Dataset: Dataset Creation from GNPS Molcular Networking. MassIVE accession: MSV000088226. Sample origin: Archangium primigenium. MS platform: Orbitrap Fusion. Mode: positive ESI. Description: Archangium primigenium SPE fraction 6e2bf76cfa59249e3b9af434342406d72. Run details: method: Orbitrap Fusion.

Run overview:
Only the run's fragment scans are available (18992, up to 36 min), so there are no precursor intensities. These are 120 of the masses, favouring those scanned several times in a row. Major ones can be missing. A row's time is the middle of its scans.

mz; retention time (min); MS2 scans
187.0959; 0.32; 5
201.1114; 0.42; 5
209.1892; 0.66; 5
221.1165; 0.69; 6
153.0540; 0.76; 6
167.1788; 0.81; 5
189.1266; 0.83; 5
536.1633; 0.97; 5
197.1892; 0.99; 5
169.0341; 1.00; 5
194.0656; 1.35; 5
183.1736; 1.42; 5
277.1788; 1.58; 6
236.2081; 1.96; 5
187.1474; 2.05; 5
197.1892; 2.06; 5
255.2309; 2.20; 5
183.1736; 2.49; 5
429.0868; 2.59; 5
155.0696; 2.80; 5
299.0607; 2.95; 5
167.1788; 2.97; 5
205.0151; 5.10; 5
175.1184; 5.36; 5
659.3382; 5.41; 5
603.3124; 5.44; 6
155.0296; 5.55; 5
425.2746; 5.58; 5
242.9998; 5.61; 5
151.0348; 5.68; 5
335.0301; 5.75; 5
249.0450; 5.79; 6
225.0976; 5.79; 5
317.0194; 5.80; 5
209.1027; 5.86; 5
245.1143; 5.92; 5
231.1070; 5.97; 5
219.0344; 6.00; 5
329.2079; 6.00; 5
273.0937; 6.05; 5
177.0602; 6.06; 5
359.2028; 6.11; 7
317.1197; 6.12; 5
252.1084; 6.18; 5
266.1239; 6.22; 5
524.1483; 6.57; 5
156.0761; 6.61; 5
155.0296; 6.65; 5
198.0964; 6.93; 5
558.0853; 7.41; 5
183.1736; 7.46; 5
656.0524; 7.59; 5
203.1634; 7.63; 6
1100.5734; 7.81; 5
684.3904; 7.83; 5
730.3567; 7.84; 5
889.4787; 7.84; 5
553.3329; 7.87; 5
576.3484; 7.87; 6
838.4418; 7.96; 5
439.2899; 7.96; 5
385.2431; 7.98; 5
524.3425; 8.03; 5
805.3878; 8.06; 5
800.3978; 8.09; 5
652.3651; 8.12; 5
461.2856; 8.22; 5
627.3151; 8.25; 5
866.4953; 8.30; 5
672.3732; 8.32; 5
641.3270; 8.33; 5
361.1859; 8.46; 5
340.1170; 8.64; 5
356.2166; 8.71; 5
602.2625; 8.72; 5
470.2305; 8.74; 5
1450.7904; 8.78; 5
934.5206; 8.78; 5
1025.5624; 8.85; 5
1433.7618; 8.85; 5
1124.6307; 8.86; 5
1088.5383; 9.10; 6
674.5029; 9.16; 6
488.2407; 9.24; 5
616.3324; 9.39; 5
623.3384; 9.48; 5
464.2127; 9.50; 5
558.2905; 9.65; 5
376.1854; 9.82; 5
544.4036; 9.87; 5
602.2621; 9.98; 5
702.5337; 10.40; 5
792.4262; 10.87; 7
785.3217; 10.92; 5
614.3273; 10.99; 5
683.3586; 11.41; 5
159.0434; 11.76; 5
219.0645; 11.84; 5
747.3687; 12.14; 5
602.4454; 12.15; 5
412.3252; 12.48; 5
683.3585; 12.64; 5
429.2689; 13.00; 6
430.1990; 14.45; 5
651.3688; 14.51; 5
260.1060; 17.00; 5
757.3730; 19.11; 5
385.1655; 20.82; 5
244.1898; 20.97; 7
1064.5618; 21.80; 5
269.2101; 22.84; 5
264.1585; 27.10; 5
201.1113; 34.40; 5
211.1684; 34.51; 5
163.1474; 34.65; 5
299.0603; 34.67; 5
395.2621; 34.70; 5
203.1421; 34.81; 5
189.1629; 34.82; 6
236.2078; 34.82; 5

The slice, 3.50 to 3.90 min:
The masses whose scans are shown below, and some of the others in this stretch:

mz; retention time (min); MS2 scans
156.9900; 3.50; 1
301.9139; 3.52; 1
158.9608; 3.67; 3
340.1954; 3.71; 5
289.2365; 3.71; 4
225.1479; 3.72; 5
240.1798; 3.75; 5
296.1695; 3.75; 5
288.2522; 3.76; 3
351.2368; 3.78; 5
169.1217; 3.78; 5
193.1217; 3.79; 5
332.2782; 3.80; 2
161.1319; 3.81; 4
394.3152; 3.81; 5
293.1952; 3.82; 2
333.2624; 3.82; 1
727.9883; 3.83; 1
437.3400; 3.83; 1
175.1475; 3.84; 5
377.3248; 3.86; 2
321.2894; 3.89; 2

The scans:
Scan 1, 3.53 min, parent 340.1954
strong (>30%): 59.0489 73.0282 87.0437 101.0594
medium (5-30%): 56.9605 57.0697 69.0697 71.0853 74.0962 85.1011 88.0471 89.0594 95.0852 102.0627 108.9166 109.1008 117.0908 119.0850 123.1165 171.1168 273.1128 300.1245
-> C14H30NO8+; most likely C14H26O8 as [M+NH4]+. No structure assigned.
Assigned peaks: 171.1168: C13H15+; 123.1165: C9H15+; 119.0850: C9H11+; 117.0908: C6H13O2+; 109.1008: C8H13+; 101.0594: C5H9O2+; 95.0852: C7H11+; 89.0594: C4H9O2+; 87.0437: C4H7O2+; 85.1011: C6H13+; 73.0282: C3H5O2+; 71.0853: C5H11+; 69.0697: C5H9+; 59.0489: C3H7O+; 57.0697: C4H9+

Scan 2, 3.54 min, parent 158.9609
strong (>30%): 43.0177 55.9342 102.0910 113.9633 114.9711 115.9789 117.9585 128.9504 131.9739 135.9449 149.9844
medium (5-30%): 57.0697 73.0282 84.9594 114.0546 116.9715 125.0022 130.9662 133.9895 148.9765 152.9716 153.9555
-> Probably not a sample metabolite as such: iron adduct ion, FeC3H5NO3+.

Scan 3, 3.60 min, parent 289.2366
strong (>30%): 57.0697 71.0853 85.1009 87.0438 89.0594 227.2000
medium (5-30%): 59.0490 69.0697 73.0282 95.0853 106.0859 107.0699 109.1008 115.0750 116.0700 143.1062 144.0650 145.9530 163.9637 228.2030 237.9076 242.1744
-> C16H33O4+; most likely C16H32O4 as [M+H]+. No structure assigned. Likely class: Fatty Acyls.
Assigned peaks: 227.2000: C14H27O2+ (loss of C2H6O2); 143.1062: C8H15O2+ (loss of C8H18O2); 115.0750: C6H11O2+ (loss of C10H22O2); 109.1008: C8H13+; 107.0699: C4H11O3+ (loss of C12H22O); 95.0853: C7H11+; 87.0438: C4H7O2+; 85.1009: C6H13+; 73.0282: C3H5O2+; 71.0853: C5H11+; 69.0697: C5H9+; 59.0490: C3H7O+; 57.0697: C4H9+

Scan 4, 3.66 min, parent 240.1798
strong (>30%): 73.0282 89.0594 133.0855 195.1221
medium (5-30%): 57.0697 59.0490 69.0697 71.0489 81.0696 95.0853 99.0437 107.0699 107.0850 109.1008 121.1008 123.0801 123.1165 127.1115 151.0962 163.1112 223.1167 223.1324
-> C10H26NO5+; most likely C10H22O5 as [M+NH4]+. No structure assigned.
Assigned peaks: 195.1221: C8H19O5+ (loss of C2H7N); 151.0962: C6H15O4+ (loss of C4H11NO); 127.1115: C8H15O+; 123.1165: C9H15+; 123.0801: C8H11O+; 121.1008: C9H13+; 109.1008: C8H13+; 107.0850: C8H11+; 107.0699: C4H11O3+ (loss of C6H15NO2); 99.0437: C5H7O2+; 95.0853: C7H11+; 89.0594: C4H9O2+; 81.0696: C6H9+; 73.0282: C3H5O2+; 71.0489: C4H7O+; 69.0697: C5H9+; 59.0490: C3H7O+; 57.0697: C4H9+

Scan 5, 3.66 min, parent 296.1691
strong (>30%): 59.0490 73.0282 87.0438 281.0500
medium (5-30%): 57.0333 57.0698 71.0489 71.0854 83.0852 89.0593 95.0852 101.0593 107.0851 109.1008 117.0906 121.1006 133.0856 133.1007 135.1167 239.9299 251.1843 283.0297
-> C12H26NO7+; most likely C12H22O7 as [M+NH4]+. No structure assigned.
Assigned peaks: 135.1167: C10H15+; 133.1007: C10H13+; 133.0856: C6H13O3+ (loss of C6H13NO4); 121.1006: C9H13+; 117.0906: C6H13O2+ (loss of C6H13NO5); 109.1008: C8H13+; 107.0851: C8H11+; 101.0593: C5H9O2+ (loss of C7H17NO5); 95.0852: C7H11+; 89.0593: C4H9O2+; 87.0438: C4H7O2+; 83.0852: C6H11+; 73.0282: C3H5O2+; 71.0854: C5H11+; 71.0489: C4H7O+; 59.0490: C3H7O+; 57.0698: C4H9+; 57.0333: C3H5O+

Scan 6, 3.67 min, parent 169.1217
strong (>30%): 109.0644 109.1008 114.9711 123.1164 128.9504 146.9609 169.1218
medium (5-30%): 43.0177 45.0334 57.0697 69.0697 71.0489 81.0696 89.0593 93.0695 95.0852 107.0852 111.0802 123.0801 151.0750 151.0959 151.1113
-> C10H17O2+; most likely C10H16O2 as [M+H]+. No structure assigned.
Assigned peaks: 169.1218: precursor; 151.1113: C10H15O+ (loss of H2O); 123.1164: C9H15+ (loss of CH2O2); 123.0801: C8H11O+ (loss of C2H6O); 111.0802: C7H11O+ (loss of C3H6O); 109.1008: C8H13+ (loss of C2H4O2); 109.0644: C7H9O+ (loss of C3H8O); 107.0852: C8H11+ (loss of C2H6O2); 95.0852: C7H11+ (loss of C3H6O2); 93.0695: C7H9+ (loss of C3H8O2); 81.0696: C6H9+ (loss of C4H8O2); 71.0489: C4H7O+ (loss of C6H10O); 69.0697: C5H9+ (loss of C5H8O2); 57.0697: C4H9+ (loss of C6H8O2); 45.0334: C2H5O+ (loss of C8H12O); 43.0177: C2H3O+ (loss of C8H14O)

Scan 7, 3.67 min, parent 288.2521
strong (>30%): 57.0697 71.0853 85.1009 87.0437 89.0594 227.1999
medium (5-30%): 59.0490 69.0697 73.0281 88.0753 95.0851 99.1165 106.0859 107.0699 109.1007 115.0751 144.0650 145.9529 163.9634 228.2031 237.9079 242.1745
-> Ion formula C16H34NO3+; adduct and structure open.
Assigned peaks: 227.1999: C14H27O2+ (loss of C2H7NO); 115.0751: C6H11O2+ (loss of C10H23NO); 109.1007: C8H13+; 107.0699: C4H11O3+ (loss of C12H23N); 106.0859: C4H12NO2+ (loss of C12H22O); 99.1165: C7H15+ (loss of C9H19NO3); 95.0851: C7H11+; 88.0753: C4H10NO+; 87.0437: C4H7O2+; 85.1009: C6H13+; 73.0281: C3H5O2+; 71.0853: C5H11+; 69.0697: C5H9+; 59.0490: C3H7O+; 57.0697: C4H9+

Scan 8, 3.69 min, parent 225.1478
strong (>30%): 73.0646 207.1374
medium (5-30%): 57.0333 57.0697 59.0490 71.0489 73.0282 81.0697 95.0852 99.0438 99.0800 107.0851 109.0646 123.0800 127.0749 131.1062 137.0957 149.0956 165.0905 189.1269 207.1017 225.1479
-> Ion formula C13H21O3+; adduct and structure open.
Assigned peaks: 225.1479: precursor; 207.1374: C13H19O2+ (loss of H2O); 189.1269: C13H17O+ (loss of 2 H2O); 165.0905: C10H13O2+ (loss of C3H8O); 149.0956: C10H13O+ (loss of C3H8O2); 137.0957: C9H13O+ (loss of C4H8O2); 131.1062: C7H15O2+ (loss of C6H6O); 127.0749: C7H11O2+ (loss of C6H10O); 123.0800: C8H11O+ (loss of C5H10O2); 109.0646: C7H9O+ (loss of C6H12O2); 107.0851: C8H11+ (loss of C5H10O3); 99.0800: C6H11O+ (loss of C7H10O2); 99.0438: C5H7O2+ (loss of C8H14O); 95.0852: C7H11+ (loss of C6H10O3); 81.0697: C6H9+ (loss of C7H12O3); 73.0646: C4H9O+ (loss of C9H12O2); 73.0282: C3H5O2+ (loss of C10H16O); 71.0489: C4H7O+ (loss of C9H14O2); 59.0490: C3H7O+ (loss of C10H14O2); 57.0697: C4H9+ (loss of C9H12O3); 57.0333: C3H5O+ (loss of C10H16O2)

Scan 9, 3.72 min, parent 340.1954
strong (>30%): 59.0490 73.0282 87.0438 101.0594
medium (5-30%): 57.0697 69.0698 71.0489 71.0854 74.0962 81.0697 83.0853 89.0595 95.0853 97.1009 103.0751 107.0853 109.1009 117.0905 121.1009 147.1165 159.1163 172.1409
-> C14H30NO8+; most likely C14H26O8 as [M+NH4]+. No structure assigned.
Assigned peaks: 159.1163: C12H15+; 147.1165: C11H15+; 121.1009: C9H13+; 117.0905: C6H13O2+; 109.1009: C8H13+; 107.0853: C8H11+; 103.0751: C5H11O2+; 101.0594: C5H9O2+; 97.1009: C7H13+; 95.0853: C7H11+; 89.0595: C4H9O2+; 87.0438: C4H7O2+; 83.0853: C6H11+; 81.0697: C6H9+; 73.0282: C3H5O2+; 71.0854: C5H11+; 71.0489: C4H7O+; 69.0698: C5H9+; 59.0490: C3H7O+; 57.0697: C4H9+

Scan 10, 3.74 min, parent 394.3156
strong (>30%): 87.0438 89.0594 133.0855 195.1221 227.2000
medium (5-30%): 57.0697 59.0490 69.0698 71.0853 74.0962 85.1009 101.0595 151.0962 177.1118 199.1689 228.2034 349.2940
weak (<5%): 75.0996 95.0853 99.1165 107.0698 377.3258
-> C20H44NO6+; most likely C20H40O6 as [M+NH4]+. No structure assigned.
Structure candidates for C20H40O6 [M+NH4]+, most likely first: 0.27 2-[2-[2-(2-hydroxyethoxy)ethoxy]ethoxy]ethyl dodecanoate, CCCCCCCCCCCC(=O)OCCOCCOCCOCCO; 0.73 not listed
Assigned peaks: 349.2940: C19H41O5+ (loss of CH3NO); 199.1689: C12H23O2+; 195.1221: C8H19O5+ (loss of C12H25NO); 177.1118: C8H17O4+; 151.0962: C6H15O4+; 133.0855: C6H13O3+; 107.0698: C4H11O3+; 101.0595: C5H9O2+; 95.0853: C7H11+; 89.0594: C4H9O2+; 87.0438: C4H7O2+; 85.1009: C6H13+; 71.0853: C5H11+; 69.0698: C5H9+; 59.0490: C3H7O+; 57.0697: C4H9+

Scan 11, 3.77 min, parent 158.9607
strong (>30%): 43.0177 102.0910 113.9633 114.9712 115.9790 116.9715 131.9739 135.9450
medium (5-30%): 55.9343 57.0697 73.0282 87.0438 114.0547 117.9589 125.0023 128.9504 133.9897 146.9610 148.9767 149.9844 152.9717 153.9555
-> Probably not a sample metabolite as such: iron adduct ion, FeC3H5NO3+.

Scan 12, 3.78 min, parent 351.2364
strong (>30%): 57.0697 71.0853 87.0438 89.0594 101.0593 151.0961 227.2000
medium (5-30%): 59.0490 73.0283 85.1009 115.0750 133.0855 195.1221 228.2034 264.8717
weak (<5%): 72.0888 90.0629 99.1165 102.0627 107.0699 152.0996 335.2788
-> C17H35O7+; most likely C17H34O7 as [M+H]+. No structure assigned.
Assigned peaks: 227.2000: C14H27O2+ (loss of C3H8O5); 195.1221: C8H19O5+ (loss of C9H16O2); 151.0961: C6H15O4+; 133.0855: C6H13O3+; 115.0750: C6H11O2+; 107.0699: C4H11O3+; 101.0593: C5H9O2+; 89.0594: C4H9O2+; 87.0438: C4H7O2+; 85.1009: C6H13+; 73.0283: C3H5O2+; 71.0853: C5H11+; 59.0490: C3H7O+; 57.0697: C4H9+

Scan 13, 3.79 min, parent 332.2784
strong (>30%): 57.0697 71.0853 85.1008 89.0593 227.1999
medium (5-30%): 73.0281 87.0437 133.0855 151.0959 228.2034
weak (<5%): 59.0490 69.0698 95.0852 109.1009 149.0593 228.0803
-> Ion formula probably C18H38NO4+.
Assigned peaks: 227.1999: C14H27O2+ (loss of C4H11NO2); 151.0959: C6H15O4+ (loss of C12H23N); 87.0437: C4H7O2+; 85.1008: C6H13+; 73.0281: C3H5O2+; 71.0853: C5H11+; 59.0490: C3H7O+; 57.0697: C4H9+

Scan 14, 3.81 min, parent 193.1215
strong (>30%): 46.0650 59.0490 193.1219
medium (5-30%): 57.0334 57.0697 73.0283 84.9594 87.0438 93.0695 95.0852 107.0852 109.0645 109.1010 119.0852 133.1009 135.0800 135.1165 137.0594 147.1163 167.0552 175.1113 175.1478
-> Ion formula C12H17O2+; adduct and structure open.
Assigned peaks: 193.1219: precursor; 175.1113: C12H15O+ (loss of H2O); 147.1163: C11H15+ (loss of CH2O2); 137.0594: C8H9O2+ (loss of C4H8); 135.1165: C10H15+ (loss of C2H2O2); 135.0800: C9H11O+ (loss of C3H6O); 133.1009: C10H13+ (loss of C2H4O2); 119.0852: C9H11+ (loss of C3H6O2); 109.1010: C8H13+ (loss of C4H4O2); 109.0645: C7H9O+ (loss of C5H8O); 107.0852: C8H11+ (loss of C4H6O2); 95.0852: C7H11+ (loss of C5H6O2); 93.0695: C7H9+ (loss of C5H8O2); 87.0438: C4H7O2+ (loss of C8H10); 73.0283: C3H5O2+ (loss of C9H12); 59.0490: C3H7O+ (loss of C9H10O); 57.0697: C4H9+ (loss of C8H8O2); 57.0334: C3H5O+ (loss of C9H12O)

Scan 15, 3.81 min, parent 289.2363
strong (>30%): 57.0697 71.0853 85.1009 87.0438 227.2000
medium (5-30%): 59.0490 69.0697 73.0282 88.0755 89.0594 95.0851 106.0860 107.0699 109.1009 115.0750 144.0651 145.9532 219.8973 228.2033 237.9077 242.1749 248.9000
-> C16H33O4+; most likely C16H32O4 as [M+H]+. No structure assigned.
Assigned peaks: 227.2000: C14H27O2+ (loss of C2H6O2); 115.0750: C6H11O2+ (loss of C10H22O2); 109.1009: C8H13+; 107.0699: C4H11O3+ (loss of C12H22O); 95.0851: C7H11+; 87.0438: C4H7O2+; 85.1009: C6H13+; 73.0282: C3H5O2+; 71.0853: C5H11+; 69.0697: C5H9+; 59.0490: C3H7O+; 57.0697: C4H9+

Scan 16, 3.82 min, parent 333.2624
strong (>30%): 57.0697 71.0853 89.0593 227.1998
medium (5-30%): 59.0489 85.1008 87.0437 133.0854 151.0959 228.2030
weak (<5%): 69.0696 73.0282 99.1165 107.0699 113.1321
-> C18H37O5+; most likely C18H36O5 as [M+H]+. No structure assigned. Likely class: Fatty Acyls.
Structure candidates for C18H36O5 [M+H]+, most likely first: 0.09 2-[2-(2-hydroxyethoxy)ethoxy]ethyl 2-butyloctanoate, CCCCCCC(CCCC)C(=O)OCCOCCOCCO; 0.05 2-[2-(2-hydroxyethoxy)ethoxy]ethyl dodecanoate, CCCCCCCCCCCC(=O)OCCOCCOCCO; 0.86 not listed
Assigned peaks: 227.1998: C14H27O2+ (loss of C4H10O3); 151.0959: C6H15O4+ (loss of C12H22O); 87.0437: C4H7O2+; 85.1008: C6H13+; 73.0282: C3H5O2+; 71.0853: C5H11+; 59.0489: C3H7O+; 57.0697: C4H9+

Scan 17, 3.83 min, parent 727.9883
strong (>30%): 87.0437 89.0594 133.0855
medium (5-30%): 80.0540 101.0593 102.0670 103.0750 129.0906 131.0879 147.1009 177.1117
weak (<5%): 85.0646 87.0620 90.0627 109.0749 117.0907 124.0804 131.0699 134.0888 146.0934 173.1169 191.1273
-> Fragments with one fitting formula: 147.1009 C7H15O3+, 133.0855 C6H13O3+, 129.0906 C7H13O2+, 103.0750 C5H11O2+, 101.0593 C5H9O2+, 89.0594 C4H9O2+, 87.0437 C4H7O2+. Often a marker: 133.0855 (polyethylene glycol unit), 89.0594 (polyethylene glycol unit); isomers are possible. No confident formula. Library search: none.

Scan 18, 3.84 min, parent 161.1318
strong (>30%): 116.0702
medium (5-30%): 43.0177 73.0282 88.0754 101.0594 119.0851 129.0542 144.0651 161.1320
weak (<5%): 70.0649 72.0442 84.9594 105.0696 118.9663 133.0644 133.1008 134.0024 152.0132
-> Ion formula probably C12H17+. This spectrum alone may not be enough to confirm it. Much of the strong signal is not assigned to this ion.

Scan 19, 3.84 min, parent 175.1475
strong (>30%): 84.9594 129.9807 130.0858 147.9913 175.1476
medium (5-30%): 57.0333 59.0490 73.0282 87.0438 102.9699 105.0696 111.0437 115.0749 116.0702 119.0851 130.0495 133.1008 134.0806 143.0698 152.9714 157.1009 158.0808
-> Ion formula probably C13H19+. This spectrum alone may not be enough to confirm it. Much of the strong signal is not assigned to this ion.

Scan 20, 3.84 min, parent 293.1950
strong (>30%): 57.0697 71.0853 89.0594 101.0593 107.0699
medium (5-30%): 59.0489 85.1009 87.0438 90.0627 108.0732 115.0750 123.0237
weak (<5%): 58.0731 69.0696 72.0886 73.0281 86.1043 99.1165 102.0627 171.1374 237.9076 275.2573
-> C14H29O6+; most likely C14H28O6 as [M+H]+. No structure assigned.
Assigned peaks: 115.0750: C6H11O2+ (loss of C8H18O4); 107.0699: C4H11O3+ (loss of C10H18O3); 101.0593: C5H9O2+ (loss of C9H20O4); 99.1165: C7H15+ (loss of C7H14O6); 89.0594: C4H9O2+; 87.0438: C4H7O2+; 85.1009: C6H13+; 71.0853: C5H11+; 59.0489: C3H7O+; 57.0697: C4H9+

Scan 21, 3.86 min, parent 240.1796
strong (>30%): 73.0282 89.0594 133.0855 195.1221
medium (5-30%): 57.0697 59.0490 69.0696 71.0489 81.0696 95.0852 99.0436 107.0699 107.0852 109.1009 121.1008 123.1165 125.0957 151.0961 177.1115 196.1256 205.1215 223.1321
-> C10H26NO5+; most likely C10H22O5 as [M+NH4]+. No structure assigned.
Assigned peaks: 195.1221: C8H19O5+ (loss of C2H7N); 177.1115: C8H17O4+; 151.0961: C6H15O4+ (loss of C4H11NO); 125.0957: C8H13O+; 123.1165: C9H15+; 121.1008: C9H13+; 109.1009: C8H13+; 107.0852: C8H11+; 107.0699: C4H11O3+ (loss of C6H15NO2); 99.0436: C5H7O2+; 95.0852: C7H11+; 89.0594: C4H9O2+; 81.0696: C6H9+; 73.0282: C3H5O2+; 71.0489: C4H7O+; 69.0696: C5H9+; 59.0490: C3H7O+; 57.0697: C4H9+

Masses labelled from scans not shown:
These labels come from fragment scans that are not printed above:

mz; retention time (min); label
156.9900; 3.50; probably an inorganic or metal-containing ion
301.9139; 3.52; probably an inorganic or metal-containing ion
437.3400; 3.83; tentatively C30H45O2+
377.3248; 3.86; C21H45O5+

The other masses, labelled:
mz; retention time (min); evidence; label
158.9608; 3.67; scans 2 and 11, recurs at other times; probably an iron adduct ion (perhaps background, or a peak's tail)
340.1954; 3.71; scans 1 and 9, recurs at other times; probably C14H26O8 [M+NH4]+ (perhaps background, or a peak's tail)
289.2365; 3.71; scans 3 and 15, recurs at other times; probably C16H32O4 [M+H]+ (perhaps background, or a peak's tail)
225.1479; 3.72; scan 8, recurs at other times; C13H21O3+ (perhaps background, or a peak's tail)
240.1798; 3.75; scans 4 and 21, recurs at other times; probably C10H22O5 [M+NH4]+ (perhaps background, or a peak's tail)
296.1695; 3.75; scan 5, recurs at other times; probably C12H22O7 [M+NH4]+ (perhaps background, or a peak's tail)
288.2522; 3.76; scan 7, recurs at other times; C16H34NO3+ (perhaps background, or a peak's tail)
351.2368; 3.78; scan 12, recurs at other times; probably C17H34O7 [M+H]+ (perhaps background, or a peak's tail)
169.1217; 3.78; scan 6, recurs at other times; probably C10H16O2 [M+H]+ (perhaps background, or a peak's tail)
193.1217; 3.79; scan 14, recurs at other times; C12H17O2+ (perhaps background, or a peak's tail)
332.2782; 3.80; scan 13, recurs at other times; tentatively C18H38NO4+ (perhaps background, or a peak's tail)
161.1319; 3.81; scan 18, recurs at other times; tentatively C12H17+ (the spectrum may be mixed) (perhaps background, or a peak's tail)
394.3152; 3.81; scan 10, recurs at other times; probably C20H40O6 [M+NH4]+ (perhaps background, or a peak's tail)
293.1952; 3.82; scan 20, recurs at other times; probably C14H28O6 [M+H]+ (perhaps background, or a peak's tail)
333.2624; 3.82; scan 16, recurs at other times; probably C18H36O5 [M+H]+ (perhaps background, or a peak's tail)
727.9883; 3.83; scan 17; unassigned
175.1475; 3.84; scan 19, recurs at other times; tentatively C13H19+ (the spectrum may be mixed) (perhaps background, or a peak's tail)
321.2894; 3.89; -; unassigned